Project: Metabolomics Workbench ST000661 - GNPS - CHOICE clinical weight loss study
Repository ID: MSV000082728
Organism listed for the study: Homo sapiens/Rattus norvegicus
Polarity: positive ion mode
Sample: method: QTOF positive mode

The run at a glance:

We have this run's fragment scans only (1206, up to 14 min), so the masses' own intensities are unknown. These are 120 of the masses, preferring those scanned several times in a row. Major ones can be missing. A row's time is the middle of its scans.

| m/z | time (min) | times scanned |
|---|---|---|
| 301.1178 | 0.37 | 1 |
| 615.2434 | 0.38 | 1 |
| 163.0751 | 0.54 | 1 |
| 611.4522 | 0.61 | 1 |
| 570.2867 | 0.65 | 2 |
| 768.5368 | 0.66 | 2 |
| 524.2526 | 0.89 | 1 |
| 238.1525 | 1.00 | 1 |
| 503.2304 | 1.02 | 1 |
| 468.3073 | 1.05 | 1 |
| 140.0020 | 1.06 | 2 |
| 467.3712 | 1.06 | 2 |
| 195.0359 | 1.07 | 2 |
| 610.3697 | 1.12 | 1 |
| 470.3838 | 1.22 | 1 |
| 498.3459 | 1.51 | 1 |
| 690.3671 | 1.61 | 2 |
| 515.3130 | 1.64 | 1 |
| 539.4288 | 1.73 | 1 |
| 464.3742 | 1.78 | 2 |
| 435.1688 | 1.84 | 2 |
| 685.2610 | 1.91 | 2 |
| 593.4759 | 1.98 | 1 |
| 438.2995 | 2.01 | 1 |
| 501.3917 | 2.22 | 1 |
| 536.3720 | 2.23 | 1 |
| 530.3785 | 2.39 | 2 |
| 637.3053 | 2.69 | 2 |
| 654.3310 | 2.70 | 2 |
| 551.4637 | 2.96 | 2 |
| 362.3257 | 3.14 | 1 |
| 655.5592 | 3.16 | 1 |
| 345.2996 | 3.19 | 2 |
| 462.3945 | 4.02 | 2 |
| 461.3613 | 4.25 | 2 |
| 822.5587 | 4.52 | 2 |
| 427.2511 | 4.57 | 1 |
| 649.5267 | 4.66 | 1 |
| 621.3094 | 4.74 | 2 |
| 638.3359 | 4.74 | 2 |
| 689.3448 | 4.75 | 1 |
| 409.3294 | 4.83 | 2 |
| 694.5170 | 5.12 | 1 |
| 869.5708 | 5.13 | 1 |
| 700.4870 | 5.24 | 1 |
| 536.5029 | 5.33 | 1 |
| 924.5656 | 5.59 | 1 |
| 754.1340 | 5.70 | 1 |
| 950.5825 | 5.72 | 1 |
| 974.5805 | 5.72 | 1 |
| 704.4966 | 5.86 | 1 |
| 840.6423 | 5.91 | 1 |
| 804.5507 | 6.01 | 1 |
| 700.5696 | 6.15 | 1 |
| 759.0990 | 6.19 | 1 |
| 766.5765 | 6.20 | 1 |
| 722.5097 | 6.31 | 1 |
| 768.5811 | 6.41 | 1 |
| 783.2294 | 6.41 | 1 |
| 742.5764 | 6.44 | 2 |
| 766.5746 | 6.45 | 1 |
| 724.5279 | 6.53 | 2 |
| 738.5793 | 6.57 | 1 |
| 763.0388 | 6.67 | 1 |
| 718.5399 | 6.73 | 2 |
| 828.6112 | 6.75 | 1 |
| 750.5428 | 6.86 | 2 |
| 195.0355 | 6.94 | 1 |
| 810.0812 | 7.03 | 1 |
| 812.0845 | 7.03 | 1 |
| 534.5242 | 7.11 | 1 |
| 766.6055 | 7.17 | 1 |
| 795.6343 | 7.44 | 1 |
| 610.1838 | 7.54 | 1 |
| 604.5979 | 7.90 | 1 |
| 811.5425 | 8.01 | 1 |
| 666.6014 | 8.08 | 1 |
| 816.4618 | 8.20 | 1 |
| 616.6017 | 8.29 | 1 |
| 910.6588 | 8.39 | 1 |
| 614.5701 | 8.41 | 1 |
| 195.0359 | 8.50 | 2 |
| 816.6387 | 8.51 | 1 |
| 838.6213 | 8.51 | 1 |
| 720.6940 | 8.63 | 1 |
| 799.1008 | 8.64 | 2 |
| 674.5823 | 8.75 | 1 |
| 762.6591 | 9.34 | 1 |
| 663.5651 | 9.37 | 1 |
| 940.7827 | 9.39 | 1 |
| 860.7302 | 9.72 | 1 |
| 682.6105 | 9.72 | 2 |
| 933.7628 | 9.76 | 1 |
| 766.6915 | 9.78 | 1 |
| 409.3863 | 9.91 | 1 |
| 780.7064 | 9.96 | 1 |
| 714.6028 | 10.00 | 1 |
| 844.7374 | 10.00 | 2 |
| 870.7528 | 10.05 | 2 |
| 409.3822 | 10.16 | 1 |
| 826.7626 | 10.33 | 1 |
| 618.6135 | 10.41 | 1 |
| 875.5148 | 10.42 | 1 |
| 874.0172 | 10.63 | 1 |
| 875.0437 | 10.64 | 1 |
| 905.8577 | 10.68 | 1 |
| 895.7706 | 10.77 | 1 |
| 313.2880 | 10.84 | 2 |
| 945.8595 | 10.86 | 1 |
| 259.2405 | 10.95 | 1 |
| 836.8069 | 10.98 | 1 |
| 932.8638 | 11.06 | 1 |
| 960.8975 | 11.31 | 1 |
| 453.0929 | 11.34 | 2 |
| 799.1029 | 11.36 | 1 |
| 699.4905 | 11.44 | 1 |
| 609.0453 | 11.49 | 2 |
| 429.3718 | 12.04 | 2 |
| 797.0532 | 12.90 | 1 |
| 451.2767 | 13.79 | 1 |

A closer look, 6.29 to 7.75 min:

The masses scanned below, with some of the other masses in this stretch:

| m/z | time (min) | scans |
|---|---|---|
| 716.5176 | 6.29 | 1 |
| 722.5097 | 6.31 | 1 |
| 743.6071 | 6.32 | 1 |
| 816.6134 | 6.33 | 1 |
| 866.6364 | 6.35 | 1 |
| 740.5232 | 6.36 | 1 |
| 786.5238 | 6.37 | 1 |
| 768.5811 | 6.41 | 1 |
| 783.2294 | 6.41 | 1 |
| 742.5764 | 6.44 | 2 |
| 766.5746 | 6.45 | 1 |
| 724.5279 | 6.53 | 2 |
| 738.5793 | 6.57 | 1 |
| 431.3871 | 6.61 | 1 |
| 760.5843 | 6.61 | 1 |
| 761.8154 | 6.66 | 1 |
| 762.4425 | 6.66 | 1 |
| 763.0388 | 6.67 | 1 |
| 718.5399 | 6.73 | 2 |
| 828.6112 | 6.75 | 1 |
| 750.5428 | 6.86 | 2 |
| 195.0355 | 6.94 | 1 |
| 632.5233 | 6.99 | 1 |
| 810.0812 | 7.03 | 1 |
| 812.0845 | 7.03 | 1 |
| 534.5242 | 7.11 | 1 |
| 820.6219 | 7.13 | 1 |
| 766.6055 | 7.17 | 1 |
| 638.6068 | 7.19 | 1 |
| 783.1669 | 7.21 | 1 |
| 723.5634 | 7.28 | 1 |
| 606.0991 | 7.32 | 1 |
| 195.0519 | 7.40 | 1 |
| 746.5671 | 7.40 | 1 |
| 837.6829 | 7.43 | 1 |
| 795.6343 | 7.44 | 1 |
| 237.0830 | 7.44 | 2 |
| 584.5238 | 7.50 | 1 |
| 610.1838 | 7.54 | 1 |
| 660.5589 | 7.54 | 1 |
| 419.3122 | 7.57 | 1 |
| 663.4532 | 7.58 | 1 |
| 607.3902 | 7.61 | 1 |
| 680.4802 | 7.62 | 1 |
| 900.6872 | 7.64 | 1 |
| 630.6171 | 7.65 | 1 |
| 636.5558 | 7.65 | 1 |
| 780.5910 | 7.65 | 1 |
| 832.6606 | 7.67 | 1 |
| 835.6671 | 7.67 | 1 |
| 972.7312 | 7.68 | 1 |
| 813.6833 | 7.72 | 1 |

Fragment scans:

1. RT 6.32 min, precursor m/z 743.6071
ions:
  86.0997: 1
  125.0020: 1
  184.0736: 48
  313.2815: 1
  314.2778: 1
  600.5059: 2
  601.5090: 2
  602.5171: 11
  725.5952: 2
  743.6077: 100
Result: Fragments are those of a sphingomyelin. Mass fits SM 37:2;O2, C42H83N2O6P, as [M+H]+.
Assigned peaks: 184.0736 C5H15NO4P+; 743.6077 C42H84N2O6P+ (precursor)

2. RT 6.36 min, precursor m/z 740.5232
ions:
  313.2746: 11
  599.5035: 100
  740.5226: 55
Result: The ion is C41H75NO8P+. Confidence 1.00. Likely class: Glycerophospholipids.
Assigned peaks: 313.2746 C19H37O3+; 599.5035 C39H67O4+; 740.5226 C41H75NO8P+ (precursor)

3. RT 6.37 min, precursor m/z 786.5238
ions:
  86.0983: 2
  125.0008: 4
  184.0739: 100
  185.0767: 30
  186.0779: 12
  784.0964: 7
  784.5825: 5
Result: Best ion formula, uncertain: C40H78NNaO10P+. Confidence 0.85. Likely class: Glycerophospholipids. Another ion of the same compound would help confirm this.

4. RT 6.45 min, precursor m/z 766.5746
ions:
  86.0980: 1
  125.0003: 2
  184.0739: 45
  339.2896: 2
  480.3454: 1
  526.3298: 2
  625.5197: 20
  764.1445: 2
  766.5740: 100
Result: Lipid: PC O-36:5 (C44H80NO7P, [M+H]+).
Assigned peaks: 184.0739 C5H15NO4P+; 339.2896 C21H39O3+; 526.3298 C28H49NO6P+; 766.5740 C44H81NO7P+ (precursor)

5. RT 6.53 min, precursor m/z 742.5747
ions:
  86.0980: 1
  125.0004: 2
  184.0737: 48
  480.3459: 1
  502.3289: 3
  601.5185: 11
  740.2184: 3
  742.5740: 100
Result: ether phosphatidylcholine; PC O-34:3; C42H80NO7P; [M+H]+.
Assigned peaks: 125.0004 C2H6O4P+; 184.0737 C5H15NO4P+; 502.3289 C26H49NO6P+; 601.5185 C39H69O4+; 742.5740 C42H81NO7P+ (precursor)

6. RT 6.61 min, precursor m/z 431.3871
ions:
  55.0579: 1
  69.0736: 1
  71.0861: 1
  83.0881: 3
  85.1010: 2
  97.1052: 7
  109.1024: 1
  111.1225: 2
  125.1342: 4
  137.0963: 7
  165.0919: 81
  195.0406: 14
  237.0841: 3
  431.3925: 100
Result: Likely alpha-Tocopherol, Cc1c(C)c2c(c(C)c1O)CCC(C)(CCCC(C)CCCC(C)CCCC(C)C)O2 or a close isomer (C29H50O2, [M+H]+). Confidence 0.73. Likely class: Prenol lipids.
Assigned peaks: 137.0963 C9H13O+; 165.0919 C10H13O2+; 431.3925 C29H51O2+ (precursor)
Candidates for C29H50O2 [M+H]+, with the chance of each: alpha-Tocopherol, Cc1c(C)c2c(c(C)c1O)CCC(C)(CCCC(C)CCCC(C)CCCC(C)C)O2 (0.38); Cc1c(C)c2c(c(C)c1O)OCC(C)(CCCC(C)CCCC(C)CCCC(C)C)C2 (0.12); COc1cc2c(c(C)c1C)OC(C)(CCCC(C)CCCC(C)CCCC(C)C)CC2 (0.08); Cc1c(C)c2c(c(C)c1O)CC(CCCC(C)CCCC(C)CCCC(C)C)C(C)O2 (0.08); 2-hexadecyl-2,5,7,8-tetramethyl-3,4-dihydrochromen-6-ol, CCCCCCCCCCCCCCCCC1(C)CCc2c(C)c(O)c(C)c(C)c2O1 (0.04); other (0.30)

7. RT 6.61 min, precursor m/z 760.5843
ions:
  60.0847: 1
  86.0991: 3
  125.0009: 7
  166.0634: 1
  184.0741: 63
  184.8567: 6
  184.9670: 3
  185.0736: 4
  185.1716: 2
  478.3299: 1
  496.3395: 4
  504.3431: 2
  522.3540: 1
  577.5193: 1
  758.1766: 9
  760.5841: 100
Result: Fragments are those of a phosphatidylcholine. Mass fits PC 34:1, C42H82NO8P, as [M+H]+.
Assigned peaks: 125.0009 C2H6O4P+; 184.0741 C5H15NO4P+; 496.3395 C24H51NO7P+; 760.5841 C42H83NO8P+ (precursor)

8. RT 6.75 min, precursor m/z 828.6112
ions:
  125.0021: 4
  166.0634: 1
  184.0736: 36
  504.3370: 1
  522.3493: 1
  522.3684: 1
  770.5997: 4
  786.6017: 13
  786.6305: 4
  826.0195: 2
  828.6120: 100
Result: Likely formula C46H86NO9P ([M+H]+, ion C46H87NO9P+). Confidence 0.77.
Assigned peaks: 184.0736 C5H15NO4P+; 786.6017 C44H85NO8P+; 828.6120 C46H87NO9P+ (precursor)

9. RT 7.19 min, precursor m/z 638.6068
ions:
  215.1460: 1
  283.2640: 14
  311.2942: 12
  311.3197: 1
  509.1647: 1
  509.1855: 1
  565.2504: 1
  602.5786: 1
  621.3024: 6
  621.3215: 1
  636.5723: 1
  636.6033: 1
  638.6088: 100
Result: Best ion formula, uncertain: C40H80NO4+. Confidence 0.62.
Assigned peaks: 283.2640 C18H35O2+; 311.2942 C20H39O2+

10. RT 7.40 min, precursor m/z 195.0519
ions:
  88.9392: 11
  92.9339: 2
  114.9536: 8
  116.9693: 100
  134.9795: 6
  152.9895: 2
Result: Likely inorganic or metal-containing ion. Confidence 0.80.

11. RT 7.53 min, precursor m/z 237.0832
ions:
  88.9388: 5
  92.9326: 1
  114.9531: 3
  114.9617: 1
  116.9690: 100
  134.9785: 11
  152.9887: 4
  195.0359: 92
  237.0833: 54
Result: Likely inorganic or metal-containing ion. Confidence 0.93.

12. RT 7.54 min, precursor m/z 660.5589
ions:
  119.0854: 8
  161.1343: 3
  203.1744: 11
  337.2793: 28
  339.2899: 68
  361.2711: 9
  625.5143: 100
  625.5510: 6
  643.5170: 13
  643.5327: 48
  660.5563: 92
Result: The ion is C41H74NO5+. Confidence 1.00. Likely class: Glycerolipids.
Assigned peaks: 119.0854 C9H11+; 337.2793 C24H35N+•; 339.2899 C21H39O3+; 643.5327 C41H71O5+; 660.5563 C41H74NO5+ (precursor)

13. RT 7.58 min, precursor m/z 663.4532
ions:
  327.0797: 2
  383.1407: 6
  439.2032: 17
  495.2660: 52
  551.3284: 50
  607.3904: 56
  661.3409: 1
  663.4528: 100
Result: [M+H]+, C42H63O4P, CC(C)(C)c1ccc(OP(=O)(Oc2ccc(C(C)(C)C)cc2C(C)(C)C)Oc2ccc(C(C)(C)C)cc2C(C)(C)C)c(C(C)(C)C)c1, Tris(2,4-di-tert-butylphenyl)phosphate [level 2] Isomers are not excluded. Belongs to Organic acids and derivatives > Organic phosphoric acids and derivatives.
Assigned peaks: 383.1407 C22H24O4P+; 439.2032 C26H32O4P+; 495.2660 C30H40O4P+; 551.3284 C34H48O4P+; 607.3904 C38H56O4P+; 663.4528 C42H64O4P+ (precursor)

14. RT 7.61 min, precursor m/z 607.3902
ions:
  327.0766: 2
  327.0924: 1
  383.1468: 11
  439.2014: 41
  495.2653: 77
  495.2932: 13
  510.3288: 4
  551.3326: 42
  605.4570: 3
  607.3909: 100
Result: Likely formula C38H55O4P ([M+H]+, ion C38H56O4P+). Confidence 0.87. Likely class: Organic phosphoric acids and derivatives.
Assigned peaks: 495.2653 C30H40O4P+; 551.3326 C34H48O4P+; 607.3909 C38H56O4P+ (precursor)
Candidates for C38H55O4P [M+H]+, with the chance of each: CC(C)(C)c1ccc(OP(=O)(Oc2ccc(C(C)(C)C)cc2C(C)(C)C)Oc2ccc(C(C)(C)C)cc2C(C)(C)C)cc1 (in silico) (0.16); (2-tert-butylphenyl) bis(2,4-ditert-butylphenyl) phosphate, CC(C)(C)c1ccc(OP(=O)(Oc2ccccc2C(C)(C)C)Oc2ccc(C(C)(C)C)cc2C(C)(C)C)c(C(C)(C)C)c1 (0.04); other (0.80)

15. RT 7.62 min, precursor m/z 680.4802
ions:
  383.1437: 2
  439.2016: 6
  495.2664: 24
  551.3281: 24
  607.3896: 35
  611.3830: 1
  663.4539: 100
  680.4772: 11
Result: Elutes with scan 13, and together they fit one molecule, C42H63O4P, as [M+H]+ there and [M+NH4]+ here. Likely Tris(2,4-di-tert-butylphenyl)phosphate, CC(C)(C)c1ccc(OP(=O)(Oc2ccc(C(C)(C)C)cc2C(C)(C)C)Oc2ccc(C(C)(C)C)cc2C(C)(C)C)c(C(C)(C)C)c1 (C42H63O4P, [M+NH4]+). Confidence 0.73. Likely class: Organic phosphoric acids and derivatives.
Assigned peaks: 495.2664 C30H40O4P+; 551.3281 C34H48O4P+; 607.3896 C38H56O4P+; 663.4539 C42H64O4P+; 680.4772 C42H67NO4P+ (precursor)
Candidates for C42H63O4P [M+NH4]+, with the chance of each: Tris(2,4-di-tert-butylphenyl)phosphate, CC(C)(C)c1ccc(OP(=O)(Oc2ccc(C(C)(C)C)cc2C(C)(C)C)Oc2ccc(C(C)(C)C)cc2C(C)(C)C)c(C(C)(C)C)c1 (0.73); tris(3,5-ditert-butylphenyl) phosphate, CC(C)(C)c1cc(OP(=O)(Oc2cc(C(C)(C)C)cc(C(C)(C)C)c2)Oc2cc(C(C)(C)C)cc(C(C)(C)C)c2)cc(C(C)(C)C)c1 (0.04); other (0.23)

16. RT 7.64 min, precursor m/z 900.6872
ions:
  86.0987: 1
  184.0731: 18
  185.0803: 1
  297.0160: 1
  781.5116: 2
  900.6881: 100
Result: Best ion formula, uncertain: C54H95NO7P+. This scan alone may not settle the call. Confidence 0.71.
Assigned peaks: 184.0731 C5H15NO4P+; 297.0160 C12H10O7P+; 900.6881 C54H95NO7P+ (precursor)

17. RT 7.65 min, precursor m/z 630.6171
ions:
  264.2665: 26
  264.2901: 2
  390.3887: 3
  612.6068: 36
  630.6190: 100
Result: Best ion formula, uncertain: C42H80NO2+. Confidence 0.74.
Assigned peaks: 612.6068 C42H78NO+; 630.6190 C42H80NO2+ (precursor)

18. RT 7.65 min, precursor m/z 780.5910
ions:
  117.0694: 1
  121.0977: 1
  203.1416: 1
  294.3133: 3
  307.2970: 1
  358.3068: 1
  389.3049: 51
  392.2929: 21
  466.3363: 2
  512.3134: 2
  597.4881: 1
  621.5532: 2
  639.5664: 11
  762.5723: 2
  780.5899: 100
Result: A weak lead: PE O-40:5, C45H82NO7P, [M+H]+. Confidence 0.52.
Assigned peaks: 389.3049 C25H41O3+; 392.2929 C20H43NO4P+; 780.5899 C45H83NO7P+ (precursor)

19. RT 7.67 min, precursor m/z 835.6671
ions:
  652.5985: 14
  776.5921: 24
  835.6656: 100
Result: Lipid SM 42:2;O2 (C47H93N2O6P, [M+Na]+); chains and positions are not fixed. Confidence 0.99.
Assigned peaks: 776.5921 C44H84NNaO6P+; 835.6656 C47H93N2NaO6P+ (precursor)

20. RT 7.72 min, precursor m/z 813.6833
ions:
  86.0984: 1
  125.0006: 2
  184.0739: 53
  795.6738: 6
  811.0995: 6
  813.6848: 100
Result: Comes out with scan 19, and together they fit one molecule, C47H93N2O6P, as [M+Na]+ there and [M+H]+ here. [M+H]+ of SM 42:2;O2, C47H93N2O6P (rule-based lipid annotation).
Assigned peaks: 125.0006 C2H6O4P+; 184.0739 C5H15NO4P+; 795.6738 C47H92N2O5P+; 813.6848 C47H94N2O6P+ (precursor)

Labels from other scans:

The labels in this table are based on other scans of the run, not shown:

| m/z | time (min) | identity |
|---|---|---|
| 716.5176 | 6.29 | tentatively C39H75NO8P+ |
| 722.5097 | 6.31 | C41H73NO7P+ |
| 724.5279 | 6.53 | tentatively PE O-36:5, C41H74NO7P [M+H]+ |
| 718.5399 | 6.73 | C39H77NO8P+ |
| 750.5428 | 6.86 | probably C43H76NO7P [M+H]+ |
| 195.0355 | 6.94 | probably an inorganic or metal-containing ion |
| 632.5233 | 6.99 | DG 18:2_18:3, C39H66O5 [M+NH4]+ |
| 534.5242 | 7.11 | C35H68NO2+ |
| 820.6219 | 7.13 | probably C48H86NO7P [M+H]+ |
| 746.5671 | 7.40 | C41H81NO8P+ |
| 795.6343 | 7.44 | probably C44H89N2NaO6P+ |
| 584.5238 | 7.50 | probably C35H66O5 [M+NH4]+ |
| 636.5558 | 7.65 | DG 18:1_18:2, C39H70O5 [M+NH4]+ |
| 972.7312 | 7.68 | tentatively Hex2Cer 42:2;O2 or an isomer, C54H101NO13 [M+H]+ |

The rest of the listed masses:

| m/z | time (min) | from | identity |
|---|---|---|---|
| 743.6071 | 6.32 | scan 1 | SM 37:2;O2, C42H83N2O6P [M+H]+ |
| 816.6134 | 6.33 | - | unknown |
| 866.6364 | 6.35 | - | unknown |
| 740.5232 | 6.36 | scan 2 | C41H75NO8P+ |
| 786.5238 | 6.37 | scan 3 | tentatively C40H78NNaO10P+ |
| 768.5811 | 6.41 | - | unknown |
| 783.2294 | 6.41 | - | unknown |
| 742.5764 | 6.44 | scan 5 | PC O-34:3, C42H80NO7P [M+H]+ |
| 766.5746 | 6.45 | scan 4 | PC O-36:5, C44H80NO7P [M+H]+ |
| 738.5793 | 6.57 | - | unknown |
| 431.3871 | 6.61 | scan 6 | likely alpha-Tocopherol or an isomer, C29H50O2 [M+H]+ |
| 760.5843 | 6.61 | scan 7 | PC 34:1, C42H82NO8P [M+H]+ |
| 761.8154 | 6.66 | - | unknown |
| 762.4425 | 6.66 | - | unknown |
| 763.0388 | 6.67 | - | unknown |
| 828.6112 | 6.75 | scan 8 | probably C46H86NO9P [M+H]+ |
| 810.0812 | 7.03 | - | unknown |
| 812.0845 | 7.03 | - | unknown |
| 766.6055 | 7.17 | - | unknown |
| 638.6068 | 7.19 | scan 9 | tentatively C40H80NO4+ |
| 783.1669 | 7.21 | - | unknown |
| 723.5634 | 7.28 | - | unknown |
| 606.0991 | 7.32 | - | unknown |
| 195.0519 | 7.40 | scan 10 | probably an inorganic or metal-containing ion |
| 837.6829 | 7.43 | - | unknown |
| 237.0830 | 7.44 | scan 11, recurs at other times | probably an inorganic or metal-containing ion (perhaps background, or a peak's tail) |
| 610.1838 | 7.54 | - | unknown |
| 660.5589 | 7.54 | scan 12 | C41H74NO5+ |
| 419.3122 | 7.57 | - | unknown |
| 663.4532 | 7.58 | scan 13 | putatively Tris(2,4-di-tert-butylphenyl)phosphate, C42H63O4P [M+H]+, usually a lab contaminant |
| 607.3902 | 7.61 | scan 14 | probably C38H55O4P [M+H]+ |
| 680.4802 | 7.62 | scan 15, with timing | probably [M+NH4]+ of the molecule that gives 663.4532 (putatively Tris(2,4-di-tert-butylphenyl)phosphate), usually a lab contaminant |
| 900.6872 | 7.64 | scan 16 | tentatively C54H95NO7P+ |
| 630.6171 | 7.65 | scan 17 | tentatively C42H80NO2+ |
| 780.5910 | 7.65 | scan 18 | tentatively PE O-40:5, C45H82NO7P [M+H]+ |
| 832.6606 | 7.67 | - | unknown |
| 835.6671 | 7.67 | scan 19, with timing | probably [M+Na]+ of the molecule that gives 813.6833 (SM 42:2;O2) |
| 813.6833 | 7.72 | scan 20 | SM 42:2;O2, C47H93N2O6P [M+H]+ |

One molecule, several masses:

- At 7.58 min, 2 masses probably come from one molecule, putatively Tris(2,4-di-tert-butylphenyl)phosphate (C42H63O4P), usually a lab contaminant: 663.4532 [M+H]+ and 680.4802 [M+NH4]+.
- At 7.72 min, 2 masses probably come from one molecule, SM 42:2;O2 (C47H93N2O6P): 813.6833 [M+H]+ and 835.6671 [M+Na]+.